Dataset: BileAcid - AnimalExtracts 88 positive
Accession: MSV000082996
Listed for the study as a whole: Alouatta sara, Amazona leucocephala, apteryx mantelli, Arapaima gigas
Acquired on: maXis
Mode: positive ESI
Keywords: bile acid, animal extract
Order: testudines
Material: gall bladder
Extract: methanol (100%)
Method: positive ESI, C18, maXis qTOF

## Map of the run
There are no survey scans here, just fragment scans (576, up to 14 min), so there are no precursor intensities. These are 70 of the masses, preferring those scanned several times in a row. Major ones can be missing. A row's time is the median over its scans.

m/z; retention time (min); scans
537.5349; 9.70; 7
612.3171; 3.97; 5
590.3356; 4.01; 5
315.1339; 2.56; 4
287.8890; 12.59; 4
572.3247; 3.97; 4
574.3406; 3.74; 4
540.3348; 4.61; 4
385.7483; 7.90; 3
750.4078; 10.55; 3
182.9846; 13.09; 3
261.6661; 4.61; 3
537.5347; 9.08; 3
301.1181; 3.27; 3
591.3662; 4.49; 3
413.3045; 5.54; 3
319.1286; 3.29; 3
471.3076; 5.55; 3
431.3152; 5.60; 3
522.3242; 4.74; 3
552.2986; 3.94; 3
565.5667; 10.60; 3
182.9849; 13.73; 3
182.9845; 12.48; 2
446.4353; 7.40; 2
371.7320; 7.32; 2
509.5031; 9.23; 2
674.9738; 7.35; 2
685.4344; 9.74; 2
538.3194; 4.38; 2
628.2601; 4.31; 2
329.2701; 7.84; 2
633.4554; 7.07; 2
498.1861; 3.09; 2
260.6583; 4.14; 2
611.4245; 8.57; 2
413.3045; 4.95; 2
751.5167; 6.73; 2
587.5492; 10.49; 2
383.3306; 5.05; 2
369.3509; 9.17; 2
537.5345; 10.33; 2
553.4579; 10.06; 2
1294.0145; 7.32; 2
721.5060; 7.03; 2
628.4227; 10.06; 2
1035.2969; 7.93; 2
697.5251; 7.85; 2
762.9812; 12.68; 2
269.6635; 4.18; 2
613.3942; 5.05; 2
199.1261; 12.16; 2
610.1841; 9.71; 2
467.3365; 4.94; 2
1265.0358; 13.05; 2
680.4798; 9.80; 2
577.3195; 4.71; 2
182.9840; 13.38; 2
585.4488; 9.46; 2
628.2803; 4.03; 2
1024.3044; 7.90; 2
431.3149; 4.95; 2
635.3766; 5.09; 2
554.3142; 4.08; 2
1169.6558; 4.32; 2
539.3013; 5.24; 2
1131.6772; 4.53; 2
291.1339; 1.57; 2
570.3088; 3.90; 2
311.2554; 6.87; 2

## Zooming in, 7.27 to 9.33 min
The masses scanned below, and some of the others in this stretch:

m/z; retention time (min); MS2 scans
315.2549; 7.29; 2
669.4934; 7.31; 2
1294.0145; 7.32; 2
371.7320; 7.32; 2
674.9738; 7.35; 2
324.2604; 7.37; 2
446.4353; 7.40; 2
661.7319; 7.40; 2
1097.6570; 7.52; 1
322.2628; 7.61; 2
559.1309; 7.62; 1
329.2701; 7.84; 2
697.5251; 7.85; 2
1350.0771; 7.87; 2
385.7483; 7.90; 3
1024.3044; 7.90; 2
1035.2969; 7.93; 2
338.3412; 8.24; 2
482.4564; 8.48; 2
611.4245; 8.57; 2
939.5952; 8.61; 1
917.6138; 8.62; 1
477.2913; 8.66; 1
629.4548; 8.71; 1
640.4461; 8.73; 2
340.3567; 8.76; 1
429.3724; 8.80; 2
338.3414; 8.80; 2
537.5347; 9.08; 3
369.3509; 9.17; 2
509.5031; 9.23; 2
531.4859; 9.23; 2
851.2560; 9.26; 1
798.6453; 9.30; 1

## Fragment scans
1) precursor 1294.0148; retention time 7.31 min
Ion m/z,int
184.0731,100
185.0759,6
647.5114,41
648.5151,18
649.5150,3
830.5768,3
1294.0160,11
Likely the lipid SM 30:1;O2 (C35H71N2O6P, [2M+H]+). Another ion of the same compound would help confirm this.
Assigned peaks:
  184.0731 C5H15NO4P+
  1294.0160 C70H143N4O12P2+ (precursor)

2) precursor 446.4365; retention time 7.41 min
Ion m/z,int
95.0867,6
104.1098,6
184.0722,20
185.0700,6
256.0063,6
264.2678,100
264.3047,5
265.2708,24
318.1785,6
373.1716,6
Best ion formula, uncertain: C30H56NO+.
Assigned peaks:
  264.2678 C18H34N+

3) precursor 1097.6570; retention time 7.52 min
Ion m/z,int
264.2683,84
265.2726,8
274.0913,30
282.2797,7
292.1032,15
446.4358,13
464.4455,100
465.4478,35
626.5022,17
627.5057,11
[M+H]+ of C53H96N2O21; a weak lead is GM3 d18:1/12:0, CCCCCCCCCCCCCC=CC(O)C(COC1OC(CO)C(OC2OC(CO)C(O)C(OC3(C(=O)O)CC(O)C(NC(C)=O)C(C(O)C(O)CO)O3)C2O)C(O)C1O)NC(=O)CCCCCCCCCCC or something close to it. Likely class: Sphingolipids.
Assigned peaks:
  264.2683 C18H34N+
  274.0913 C11H16NO7+
  446.4358 C30H56NO+
  464.4455 C30H58NO2+
  626.5022 C39H66N2O4+•
Ranked candidates for C53H96N2O21 [M+H]+:
  40% GM3 d18:1/12:0, CCCCCCCCCCCCCC=CC(O)C(COC1OC(CO)C(OC2OC(CO)C(O)C(OC3(C(=O)O)CC(O)C(NC(C)=O)C(C(O)C(O)CO)O3)C2O)C(O)C1O)NC(=O)CCCCCCCCCCC
  60% something else

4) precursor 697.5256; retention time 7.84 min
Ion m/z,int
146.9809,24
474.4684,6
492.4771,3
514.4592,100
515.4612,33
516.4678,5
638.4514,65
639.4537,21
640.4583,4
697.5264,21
[M+Na]+ of SM 32:1;O2, C37H75N2O6P.
Assigned peaks:
  146.9809 C2H5NaO4P+
  638.4514 C34H66NNaO6P+ (loss of C3H9N)
  697.5264 C37H75N2NaO6P+ (precursor)

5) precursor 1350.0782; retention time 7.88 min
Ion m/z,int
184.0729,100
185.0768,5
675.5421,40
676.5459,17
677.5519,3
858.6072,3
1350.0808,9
Appears at about the same time as scan 4, and the two masses fit one molecule, C37H75N2O6P, as [M+Na]+ there and [2M+H]+ here. So this ion is probably C74H151N4O12P2+.
Assigned peaks:
  184.0729 C5H15NO4P+
  1350.0808 C74H151N4O12P2+ (precursor)

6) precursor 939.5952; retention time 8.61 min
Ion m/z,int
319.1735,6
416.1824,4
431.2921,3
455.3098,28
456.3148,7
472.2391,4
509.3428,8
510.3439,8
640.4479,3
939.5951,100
Best ion formula, uncertain: C56H84NaO10+. Another ion of the same compound would help confirm this.

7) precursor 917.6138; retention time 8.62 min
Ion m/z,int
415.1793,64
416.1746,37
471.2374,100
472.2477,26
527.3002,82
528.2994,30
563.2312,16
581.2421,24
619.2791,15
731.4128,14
Tentatively CC(C)(C)c1cc(CCC(=O)OCC(CO)(COC(=O)CCc2cc(C(C)(C)C)c(O)c(C(C)(C)C)c2)COC(=O)CCc2cc(C(C)(C)C)c(O)c(C(C)(C)C)c2)cc(C(C)(C)C)c1O (C56H84O10, [M+H]+). A better scan would help confirm this.
Assigned peaks:
  416.1746 C30H24O2+•
  471.2374 C27H35O7+
  527.3002 C31H43O7+
  731.4128 C44H59O9+
Ranked candidates for C56H84O10 [M+H]+:
  68% CC(C)(C)c1cc(CCC(=O)OCC(CO)(COC(=O)CCc2cc(C(C)(C)C)c(O)c(C(C)(C)C)c2)COC(=O)CCc2cc(C(C)(C)C)c(O)c(C(C)(C)C)c2)cc(C(C)(C)C)c1O
  32% something else

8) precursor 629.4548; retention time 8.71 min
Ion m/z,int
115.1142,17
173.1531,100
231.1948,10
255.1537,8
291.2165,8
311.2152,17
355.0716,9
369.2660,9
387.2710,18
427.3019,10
Fragments with one fitting formula: 173.1531 C10H21O2+.

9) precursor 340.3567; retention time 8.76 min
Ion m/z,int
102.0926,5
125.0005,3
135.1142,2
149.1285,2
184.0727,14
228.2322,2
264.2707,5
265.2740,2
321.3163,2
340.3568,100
Not annotated.

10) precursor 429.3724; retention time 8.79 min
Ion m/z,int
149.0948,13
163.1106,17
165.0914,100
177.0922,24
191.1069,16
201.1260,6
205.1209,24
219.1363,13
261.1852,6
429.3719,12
Ion C29H49O2+, likely [M+H]+ of C29H48O2; structure open. Likely class: Prenol lipids.
Assigned peaks:
  149.0948 C10H13O+
  163.1106 C11H15O+
  165.0914 C10H13O2+
  191.1069 C12H15O2+
  201.1260 C14H17O+
  205.1209 C13H17O2+
  261.1852 C17H25O2+
  429.3719 C29H49O2+ (precursor)

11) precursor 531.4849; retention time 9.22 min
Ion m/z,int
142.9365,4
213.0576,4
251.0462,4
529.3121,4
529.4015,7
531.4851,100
Composition C32H64N2NaO2+; not identified further. Another ion of the same compound would help confirm this.

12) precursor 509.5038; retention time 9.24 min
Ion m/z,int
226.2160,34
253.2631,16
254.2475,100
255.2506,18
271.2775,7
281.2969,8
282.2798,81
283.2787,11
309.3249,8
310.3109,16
[M+H]+ of C32H64N2O2; a weak lead is N-[2-(tetradecanoylamino)ethyl]hexadecanamide, CCCCCCCCCCCCCCCC(=O)NCCNC(=O)CCCCCCCCCCCCC or something close to it. Likely class: Fatty Acyls.
Assigned peaks:
  226.2160 C14H28NO+
  253.2631 C16H33N2+
  254.2475 C16H32NO+
  309.3249 C20H41N2+
  310.3109 C20H40NO+

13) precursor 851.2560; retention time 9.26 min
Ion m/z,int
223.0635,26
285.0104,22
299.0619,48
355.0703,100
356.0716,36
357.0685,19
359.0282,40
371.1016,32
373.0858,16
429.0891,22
Likely siloxane background ion.

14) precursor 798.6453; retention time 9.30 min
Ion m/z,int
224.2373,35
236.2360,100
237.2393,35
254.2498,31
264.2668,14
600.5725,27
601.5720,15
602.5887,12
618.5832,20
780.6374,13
Tentatively the lipid HexCer 40:2;O3 (C46H87NO9, [M+H]+).

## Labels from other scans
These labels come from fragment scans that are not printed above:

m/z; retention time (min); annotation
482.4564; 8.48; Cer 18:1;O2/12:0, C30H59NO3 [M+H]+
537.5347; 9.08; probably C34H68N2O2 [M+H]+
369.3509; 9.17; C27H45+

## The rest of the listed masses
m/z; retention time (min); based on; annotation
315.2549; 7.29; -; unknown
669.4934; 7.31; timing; probably [M+Na]+ of the molecule that gives 1294.0145 (likely SM 30:1;O2)
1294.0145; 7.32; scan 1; likely SM 30:1;O2, C35H71N2O6P [2M+H]+
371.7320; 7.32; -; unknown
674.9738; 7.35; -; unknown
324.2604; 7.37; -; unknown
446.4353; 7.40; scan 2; tentatively C30H56NO+
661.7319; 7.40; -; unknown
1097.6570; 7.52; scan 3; tentatively GM3 d18:1/12:0 or an isomer, C53H96N2O21 [M+H]+
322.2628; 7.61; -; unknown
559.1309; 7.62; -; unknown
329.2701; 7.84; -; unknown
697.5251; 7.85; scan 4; SM 32:1;O2, C37H75N2O6P [M+Na]+
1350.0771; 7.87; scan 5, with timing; probably [2M+H]+ of the molecule that gives 697.5251 (SM 32:1;O2)
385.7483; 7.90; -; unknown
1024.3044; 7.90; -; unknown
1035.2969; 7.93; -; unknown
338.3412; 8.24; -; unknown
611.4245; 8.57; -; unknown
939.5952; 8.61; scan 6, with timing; probably [M+Na]+ of the molecule that gives 917.6138 (C56H84O10), usually a lab contaminant
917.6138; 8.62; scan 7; tentatively CC(C)(C)c1cc(CCC(=O)OCC(CO)(COC(=O)CCc2cc(C(C)(C)C)c(O)c(C(C)(C)C)c2)COC(=O)CCc2cc(C(C)(C)C)c(O)c(C(C)(C)C)c2)cc(C(C)(C)C)c1O, C56H84O10 [M+H]+, usually a lab contaminant
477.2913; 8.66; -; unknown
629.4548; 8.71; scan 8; unknown
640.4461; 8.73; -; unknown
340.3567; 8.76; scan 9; unknown
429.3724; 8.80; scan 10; probably C29H48O2 [M+H]+
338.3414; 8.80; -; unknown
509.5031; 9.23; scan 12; tentatively N-[2-(tetradecanoylamino)ethyl]hexadecanamide or an isomer, C32H64N2O2 [M+H]+, usually a lab contaminant
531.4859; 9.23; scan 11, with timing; probably [M+Na]+ of the molecule that gives 509.5031 (C32H64N2O2), usually a lab contaminant
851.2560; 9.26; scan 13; probably a siloxane background ion
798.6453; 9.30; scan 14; tentatively HexCer 40:2;O3, C46H87NO9 [M+H]+

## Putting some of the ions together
- At 7.32 min, 2 masses probably come from one molecule, likely SM 30:1;O2 (C35H71N2O6P): 1294.0145 [2M+H]+ and 669.4934 [M+Na]+.
- At 7.85 min, 2 masses probably come from one molecule, SM 32:1;O2 (C37H75N2O6P): 697.5251 [M+Na]+ and 1350.0771 [2M+H]+.
- At 8.62 min, 2 masses probably come from one molecule, tentatively CC(C)(C)c1cc(CCC(=O)OCC(CO)(COC(=O)CCc2cc(C(C)(C)C)c(O)c(C(C)(C)C)c2)COC(=O)CCc2cc(C(C)(C)C)c(O)c(C(C)(C)C)c2)cc(C(C)(C)C)c1O (C56H84O10), usually a lab contaminant: 917.6138 [M+H]+ and 939.5952 [M+Na]+.
- At 9.23 min, 2 masses probably come from one molecule, tentatively N-[2-(tetradecanoylamino)ethyl]hexadecanamide or an isomer (C32H64N2O2), usually a lab contaminant: 509.5031 [M+H]+ and 531.4859 [M+Na]+.